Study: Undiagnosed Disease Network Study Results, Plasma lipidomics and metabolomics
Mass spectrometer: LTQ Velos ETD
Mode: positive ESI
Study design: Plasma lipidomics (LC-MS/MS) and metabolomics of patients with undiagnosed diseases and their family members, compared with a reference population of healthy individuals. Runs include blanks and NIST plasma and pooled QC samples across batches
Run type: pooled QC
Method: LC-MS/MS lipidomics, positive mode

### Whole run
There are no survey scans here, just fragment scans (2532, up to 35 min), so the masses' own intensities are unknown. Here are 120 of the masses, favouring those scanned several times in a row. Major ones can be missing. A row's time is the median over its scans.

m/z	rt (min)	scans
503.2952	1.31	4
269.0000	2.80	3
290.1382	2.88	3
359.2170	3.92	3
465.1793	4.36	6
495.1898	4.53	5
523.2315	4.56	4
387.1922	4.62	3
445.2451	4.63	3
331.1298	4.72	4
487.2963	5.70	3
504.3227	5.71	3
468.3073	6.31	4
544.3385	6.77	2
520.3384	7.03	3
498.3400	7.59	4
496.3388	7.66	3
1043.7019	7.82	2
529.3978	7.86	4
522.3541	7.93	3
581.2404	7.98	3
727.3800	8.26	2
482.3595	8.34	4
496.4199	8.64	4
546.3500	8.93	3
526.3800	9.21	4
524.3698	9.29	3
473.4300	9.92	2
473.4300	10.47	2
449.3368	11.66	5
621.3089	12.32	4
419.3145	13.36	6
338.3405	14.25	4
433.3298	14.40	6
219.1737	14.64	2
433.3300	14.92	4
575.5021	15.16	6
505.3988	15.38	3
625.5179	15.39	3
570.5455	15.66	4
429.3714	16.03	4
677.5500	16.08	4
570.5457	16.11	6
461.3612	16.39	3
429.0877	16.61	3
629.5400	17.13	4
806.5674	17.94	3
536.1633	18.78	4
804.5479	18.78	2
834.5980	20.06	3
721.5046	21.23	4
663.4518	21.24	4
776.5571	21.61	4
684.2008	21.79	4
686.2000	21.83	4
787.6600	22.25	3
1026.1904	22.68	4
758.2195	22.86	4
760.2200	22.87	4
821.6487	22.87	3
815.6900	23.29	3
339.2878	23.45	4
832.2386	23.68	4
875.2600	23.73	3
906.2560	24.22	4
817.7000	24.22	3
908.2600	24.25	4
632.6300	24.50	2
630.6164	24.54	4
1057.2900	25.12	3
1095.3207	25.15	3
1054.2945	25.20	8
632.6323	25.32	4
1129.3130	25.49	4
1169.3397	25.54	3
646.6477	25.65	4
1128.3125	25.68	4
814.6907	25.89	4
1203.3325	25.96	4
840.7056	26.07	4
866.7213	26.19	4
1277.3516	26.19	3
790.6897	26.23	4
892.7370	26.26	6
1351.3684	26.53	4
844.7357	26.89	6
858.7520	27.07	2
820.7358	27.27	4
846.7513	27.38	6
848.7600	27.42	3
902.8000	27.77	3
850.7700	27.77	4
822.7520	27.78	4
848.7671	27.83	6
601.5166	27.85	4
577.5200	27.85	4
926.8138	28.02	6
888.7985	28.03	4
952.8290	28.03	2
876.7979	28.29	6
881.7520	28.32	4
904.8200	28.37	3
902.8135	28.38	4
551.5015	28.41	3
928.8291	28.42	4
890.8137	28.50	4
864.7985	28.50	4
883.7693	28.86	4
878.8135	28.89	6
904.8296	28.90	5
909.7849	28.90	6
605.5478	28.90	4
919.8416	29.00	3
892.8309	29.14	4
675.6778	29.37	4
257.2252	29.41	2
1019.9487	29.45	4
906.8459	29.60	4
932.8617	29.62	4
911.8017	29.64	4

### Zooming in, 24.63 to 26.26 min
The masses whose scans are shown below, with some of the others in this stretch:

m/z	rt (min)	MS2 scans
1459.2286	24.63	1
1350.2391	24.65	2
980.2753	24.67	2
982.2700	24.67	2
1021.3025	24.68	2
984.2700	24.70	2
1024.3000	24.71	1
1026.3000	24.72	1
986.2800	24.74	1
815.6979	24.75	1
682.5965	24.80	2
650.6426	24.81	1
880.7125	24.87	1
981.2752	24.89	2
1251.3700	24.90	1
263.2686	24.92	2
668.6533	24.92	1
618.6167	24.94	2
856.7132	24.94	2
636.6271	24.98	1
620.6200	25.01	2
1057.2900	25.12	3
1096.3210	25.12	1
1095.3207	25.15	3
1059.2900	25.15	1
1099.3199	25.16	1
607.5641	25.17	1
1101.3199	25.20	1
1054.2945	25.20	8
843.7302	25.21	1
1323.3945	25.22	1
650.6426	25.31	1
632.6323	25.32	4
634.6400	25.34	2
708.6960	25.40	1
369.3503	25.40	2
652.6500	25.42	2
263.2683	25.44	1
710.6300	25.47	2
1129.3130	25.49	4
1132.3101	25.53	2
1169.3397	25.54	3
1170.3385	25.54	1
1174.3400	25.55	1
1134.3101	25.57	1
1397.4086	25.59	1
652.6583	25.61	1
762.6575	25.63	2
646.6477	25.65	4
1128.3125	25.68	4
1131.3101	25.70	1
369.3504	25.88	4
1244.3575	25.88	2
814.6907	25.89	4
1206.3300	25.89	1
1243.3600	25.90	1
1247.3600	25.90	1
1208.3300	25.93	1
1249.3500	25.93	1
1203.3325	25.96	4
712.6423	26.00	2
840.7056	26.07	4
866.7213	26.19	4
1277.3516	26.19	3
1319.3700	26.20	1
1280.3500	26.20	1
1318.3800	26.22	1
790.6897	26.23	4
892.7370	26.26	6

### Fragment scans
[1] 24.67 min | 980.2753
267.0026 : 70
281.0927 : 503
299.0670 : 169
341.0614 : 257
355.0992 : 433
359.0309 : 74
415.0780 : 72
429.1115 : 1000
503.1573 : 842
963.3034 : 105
Likely siloxane background ion. A better scan would help confirm this.

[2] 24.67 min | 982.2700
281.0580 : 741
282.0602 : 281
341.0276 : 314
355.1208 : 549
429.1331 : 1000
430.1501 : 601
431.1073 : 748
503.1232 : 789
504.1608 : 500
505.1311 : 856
Likely siloxane background ion. A better scan would help confirm this.

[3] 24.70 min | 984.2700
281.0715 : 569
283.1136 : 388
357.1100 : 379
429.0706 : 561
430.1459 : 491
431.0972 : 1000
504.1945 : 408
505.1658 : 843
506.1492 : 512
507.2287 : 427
Likely siloxane background ion. A better scan would help confirm this.

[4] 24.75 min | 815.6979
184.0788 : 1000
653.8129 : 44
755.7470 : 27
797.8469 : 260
Composition C47H96N2O6P+; not identified further. A better scan would help confirm this. Much of the strong signal is not assigned to this ion.

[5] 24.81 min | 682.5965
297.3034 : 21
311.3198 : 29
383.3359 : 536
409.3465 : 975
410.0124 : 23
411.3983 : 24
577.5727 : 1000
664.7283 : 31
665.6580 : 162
Best ion formula, uncertain: C41H80NO6+. A better scan would help confirm this.

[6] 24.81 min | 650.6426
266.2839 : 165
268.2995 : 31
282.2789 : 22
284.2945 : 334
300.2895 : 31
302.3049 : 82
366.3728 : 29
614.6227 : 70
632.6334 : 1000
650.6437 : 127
Tentatively the lipid Cer 42:1;O2 (C42H83NO3, [M+H]+).
Annotated peaks: 266.2839: C18H36N+; 284.2945: C18H38NO+; 302.3049: C18H40NO2+; 614.6227: C42H80NO+ loss of 2 H2O; 632.6334: C42H82NO2+ loss of H2O; 650.6437: C42H84NO3+ (precursor)

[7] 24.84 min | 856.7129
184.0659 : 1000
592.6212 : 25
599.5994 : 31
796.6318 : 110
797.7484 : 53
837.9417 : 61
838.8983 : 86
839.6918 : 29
Composition C50H99NO7P+; not identified further. A better scan would help confirm this.

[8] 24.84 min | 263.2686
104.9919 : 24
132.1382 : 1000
Best ion formula, uncertain: C14H35N2O2+.
Annotated peaks: 132.1382: C7H18NO+

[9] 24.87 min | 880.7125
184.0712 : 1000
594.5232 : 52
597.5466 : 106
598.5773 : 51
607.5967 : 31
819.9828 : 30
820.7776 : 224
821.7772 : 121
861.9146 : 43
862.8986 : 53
Best ion formula, uncertain: C52H99NO7P+. A better scan would help confirm this.

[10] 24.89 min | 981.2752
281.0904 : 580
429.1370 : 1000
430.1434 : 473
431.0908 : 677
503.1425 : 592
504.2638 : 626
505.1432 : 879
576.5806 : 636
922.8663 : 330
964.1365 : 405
Likely siloxane background ion. A better scan would help confirm this.

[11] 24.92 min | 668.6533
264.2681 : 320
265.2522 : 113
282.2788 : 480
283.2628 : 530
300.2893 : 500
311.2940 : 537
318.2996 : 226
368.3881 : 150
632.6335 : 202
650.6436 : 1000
Probably Cer 42:0;O3, C42H85NO4, as [M+H]+.
Annotated peaks: 264.2681: C18H34N+; 265.2522: C18H33O+; 282.2788: C18H36NO+; 283.2628: C18H35O2+; 300.2893: C18H38NO2+; 311.2940: C20H39O2+; 318.2996: C18H40NO3+; 368.3881: C24H50NO+; 632.6335: C42H82NO2+ loss of 2 H2O; 650.6436: C42H84NO3+ loss of H2O

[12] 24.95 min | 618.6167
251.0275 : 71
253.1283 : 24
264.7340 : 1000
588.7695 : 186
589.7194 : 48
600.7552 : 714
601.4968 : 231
Composition C41H80NO2+; not identified further. A better scan would help confirm this. Much of the strong signal is not assigned to this ion.

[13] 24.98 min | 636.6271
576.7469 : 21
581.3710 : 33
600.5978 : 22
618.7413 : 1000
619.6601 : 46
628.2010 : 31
Best ion formula, uncertain: C41H82NO3+. A better scan would help confirm this. Much of the strong signal is not assigned to this ion.

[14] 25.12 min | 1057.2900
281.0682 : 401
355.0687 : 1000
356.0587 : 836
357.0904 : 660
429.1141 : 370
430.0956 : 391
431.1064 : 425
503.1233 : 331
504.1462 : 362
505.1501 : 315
Likely siloxane background ion. A better scan would help confirm this.

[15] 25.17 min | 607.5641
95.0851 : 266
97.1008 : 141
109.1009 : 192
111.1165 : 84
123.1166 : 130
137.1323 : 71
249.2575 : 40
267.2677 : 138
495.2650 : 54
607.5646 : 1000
Composition C39H75O4+; not identified further. Class: Glycerolipids.
Annotated peaks: 95.0851: C7H11+; 97.1008: C7H13+; 109.1009: C8H13+; 111.1165: C8H15+; 123.1166: C9H15+; 137.1323: C10H17+; 249.2575: C18H33+; 267.2677: C18H35O+; 607.5646: C39H75O4+ (precursor)

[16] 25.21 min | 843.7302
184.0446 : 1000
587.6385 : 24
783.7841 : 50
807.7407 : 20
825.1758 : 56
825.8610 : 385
Best ion formula, uncertain: C49H100N2O6P+. A better scan would help confirm this.

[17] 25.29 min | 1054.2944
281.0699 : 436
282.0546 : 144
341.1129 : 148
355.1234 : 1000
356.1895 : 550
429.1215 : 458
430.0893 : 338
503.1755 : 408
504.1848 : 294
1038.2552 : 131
Likely siloxane background ion. A better scan would help confirm this.

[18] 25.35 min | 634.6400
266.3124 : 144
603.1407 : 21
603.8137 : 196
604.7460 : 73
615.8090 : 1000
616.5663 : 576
Likely inorganic or metal-containing ion.

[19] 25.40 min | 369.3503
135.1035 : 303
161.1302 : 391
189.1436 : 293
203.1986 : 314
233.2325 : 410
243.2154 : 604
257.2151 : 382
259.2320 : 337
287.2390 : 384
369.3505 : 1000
Composition C27H45+; not identified further. A better scan would help confirm this. Much of the strong signal is not assigned to this ion.

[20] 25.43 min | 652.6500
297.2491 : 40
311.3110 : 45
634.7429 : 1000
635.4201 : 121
Best ion formula, uncertain: C42H84NO3+. What was isolated is the M+2 isotope of that ion.

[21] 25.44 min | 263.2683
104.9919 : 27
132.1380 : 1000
Best ion formula, uncertain: C14H35N2O2+.
Annotated peaks: 132.1380: C7H18NO+

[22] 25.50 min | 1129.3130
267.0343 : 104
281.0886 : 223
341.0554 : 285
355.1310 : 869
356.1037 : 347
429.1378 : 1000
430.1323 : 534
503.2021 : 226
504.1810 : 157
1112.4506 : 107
Likely siloxane background ion. A better scan would help confirm this.

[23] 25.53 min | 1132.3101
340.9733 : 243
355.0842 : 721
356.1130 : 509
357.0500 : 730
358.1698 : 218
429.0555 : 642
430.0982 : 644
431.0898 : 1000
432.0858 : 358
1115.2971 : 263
Likely siloxane background ion. A better scan would help confirm this.

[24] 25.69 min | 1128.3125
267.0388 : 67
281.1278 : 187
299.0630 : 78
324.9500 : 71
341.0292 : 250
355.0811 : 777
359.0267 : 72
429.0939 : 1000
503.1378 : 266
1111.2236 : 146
Likely siloxane background ion. A better scan would help confirm this.

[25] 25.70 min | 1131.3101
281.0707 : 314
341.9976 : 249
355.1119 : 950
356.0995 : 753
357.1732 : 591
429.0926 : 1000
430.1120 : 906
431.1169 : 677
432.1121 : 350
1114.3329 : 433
Likely siloxane background ion. A better scan would help confirm this.

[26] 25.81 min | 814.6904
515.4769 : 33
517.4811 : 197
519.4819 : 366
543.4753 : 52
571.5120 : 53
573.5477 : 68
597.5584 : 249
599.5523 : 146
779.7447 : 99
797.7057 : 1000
Best ion formula, uncertain: C51H92NO6+. A better scan would help confirm this. Much of the strong signal is not assigned to this ion.

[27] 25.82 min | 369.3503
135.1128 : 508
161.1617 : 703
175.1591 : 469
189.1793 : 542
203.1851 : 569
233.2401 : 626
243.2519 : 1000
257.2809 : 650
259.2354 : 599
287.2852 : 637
Composition C27H45+; not identified further. A better scan would help confirm this. Much of the strong signal is not assigned to this ion.

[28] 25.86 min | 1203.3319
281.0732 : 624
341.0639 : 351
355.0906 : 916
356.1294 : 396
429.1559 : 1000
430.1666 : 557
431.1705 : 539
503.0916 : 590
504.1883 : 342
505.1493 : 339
Likely siloxane background ion. A better scan would help confirm this.

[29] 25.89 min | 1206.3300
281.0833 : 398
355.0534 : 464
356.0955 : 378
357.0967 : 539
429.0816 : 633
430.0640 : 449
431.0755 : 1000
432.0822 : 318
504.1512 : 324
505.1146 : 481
Likely siloxane background ion. A better scan would help confirm this.

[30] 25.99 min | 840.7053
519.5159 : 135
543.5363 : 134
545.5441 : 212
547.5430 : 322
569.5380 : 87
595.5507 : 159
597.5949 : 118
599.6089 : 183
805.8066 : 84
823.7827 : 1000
Best ion formula, uncertain: C53H94NO6+. A better scan would help confirm this. Much of the strong signal is not assigned to this ion.

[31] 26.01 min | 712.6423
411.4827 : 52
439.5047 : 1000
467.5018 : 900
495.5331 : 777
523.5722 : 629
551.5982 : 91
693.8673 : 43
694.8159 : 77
Best ion formula, uncertain: C43H86NO6+. A better scan would help confirm this.

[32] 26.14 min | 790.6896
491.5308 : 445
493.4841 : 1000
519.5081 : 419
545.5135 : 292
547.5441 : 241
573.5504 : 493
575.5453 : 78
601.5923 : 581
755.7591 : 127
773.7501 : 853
Best ion formula, uncertain: C49H92NO6+.

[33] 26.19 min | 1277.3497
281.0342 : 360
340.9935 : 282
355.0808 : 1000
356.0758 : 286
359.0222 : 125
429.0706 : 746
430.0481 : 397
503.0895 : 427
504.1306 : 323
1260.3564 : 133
Likely siloxane background ion. A better scan would help confirm this.

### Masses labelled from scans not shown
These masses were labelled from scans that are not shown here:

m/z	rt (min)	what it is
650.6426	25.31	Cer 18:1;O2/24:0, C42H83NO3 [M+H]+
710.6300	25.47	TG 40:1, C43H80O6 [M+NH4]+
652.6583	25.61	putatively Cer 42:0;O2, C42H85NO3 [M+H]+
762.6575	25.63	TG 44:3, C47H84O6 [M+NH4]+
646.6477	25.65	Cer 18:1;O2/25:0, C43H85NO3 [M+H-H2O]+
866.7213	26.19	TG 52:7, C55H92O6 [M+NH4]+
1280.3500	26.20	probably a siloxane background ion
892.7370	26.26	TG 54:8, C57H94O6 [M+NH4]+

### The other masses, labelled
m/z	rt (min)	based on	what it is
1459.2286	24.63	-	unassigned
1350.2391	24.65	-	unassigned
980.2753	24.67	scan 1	probably a siloxane background ion
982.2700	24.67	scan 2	probably a siloxane background ion
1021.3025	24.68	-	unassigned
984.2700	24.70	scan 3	probably a siloxane background ion
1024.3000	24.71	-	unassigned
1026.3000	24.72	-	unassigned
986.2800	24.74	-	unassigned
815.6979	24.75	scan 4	probably C47H96N2O6P+ (the spectrum may be mixed)
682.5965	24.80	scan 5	tentatively C41H80NO6+
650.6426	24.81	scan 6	tentatively Cer 42:1;O2, C42H83NO3 [M+H]+
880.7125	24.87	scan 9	tentatively C52H99NO7P+
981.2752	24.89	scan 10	probably a siloxane background ion
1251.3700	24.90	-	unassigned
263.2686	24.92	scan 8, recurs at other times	tentatively C14H35N2O2+ (perhaps background, or a peak's tail)
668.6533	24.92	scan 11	likely Cer 42:0;O3, C42H85NO4 [M+H]+
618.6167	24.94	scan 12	probably C41H80NO2+ (the spectrum may be mixed)
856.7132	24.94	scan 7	probably C50H99NO7P+
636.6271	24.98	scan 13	tentatively C41H82NO3+ (the spectrum may be mixed)
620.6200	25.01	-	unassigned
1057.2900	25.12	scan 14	probably a siloxane background ion
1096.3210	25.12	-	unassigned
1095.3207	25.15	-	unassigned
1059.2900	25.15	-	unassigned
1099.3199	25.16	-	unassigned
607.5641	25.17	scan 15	C39H75O4+
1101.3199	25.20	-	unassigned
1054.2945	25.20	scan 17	probably a siloxane background ion
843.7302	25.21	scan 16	tentatively C49H100N2O6P+
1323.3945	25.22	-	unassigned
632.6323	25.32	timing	probably [M+H-H2O]+ of the molecule that gives 650.6426 (Cer 18:1;O2/24:0)
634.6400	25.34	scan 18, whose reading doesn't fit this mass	unassigned
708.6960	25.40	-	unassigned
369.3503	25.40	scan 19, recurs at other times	probably C27H45+ (the spectrum may be mixed) (perhaps background, or a peak's tail)
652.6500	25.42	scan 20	perhaps an isotope peak of C42H84NO3+
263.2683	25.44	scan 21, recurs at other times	tentatively C14H35N2O2+ (perhaps background, or a peak's tail)
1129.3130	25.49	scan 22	probably a siloxane background ion
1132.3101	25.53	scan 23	probably a siloxane background ion
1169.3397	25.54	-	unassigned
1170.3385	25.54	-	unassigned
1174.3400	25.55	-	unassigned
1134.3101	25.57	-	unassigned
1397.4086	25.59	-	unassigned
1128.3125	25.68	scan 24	probably a siloxane background ion
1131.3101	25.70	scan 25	probably a siloxane background ion
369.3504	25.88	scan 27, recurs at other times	probably C27H45+ (the spectrum may be mixed) (perhaps background, or a peak's tail)
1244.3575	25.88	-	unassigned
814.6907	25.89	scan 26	tentatively C51H92NO6+ (the spectrum may be mixed)
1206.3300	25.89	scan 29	probably a siloxane background ion
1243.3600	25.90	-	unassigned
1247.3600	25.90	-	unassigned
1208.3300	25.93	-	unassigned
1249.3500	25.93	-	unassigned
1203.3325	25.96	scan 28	probably a siloxane background ion
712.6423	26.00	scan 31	tentatively C43H86NO6+
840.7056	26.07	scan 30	tentatively C53H94NO6+ (the spectrum may be mixed)
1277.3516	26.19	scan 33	probably a siloxane background ion
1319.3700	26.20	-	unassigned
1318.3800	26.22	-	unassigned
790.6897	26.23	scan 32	tentatively C49H92NO6+

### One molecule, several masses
- At 25.31 min, 2 masses probably come from one molecule, Cer 18:1;O2/24:0 (C42H83NO3): 650.6426 [M+H]+ and 632.6323 [M+H-H2O]+.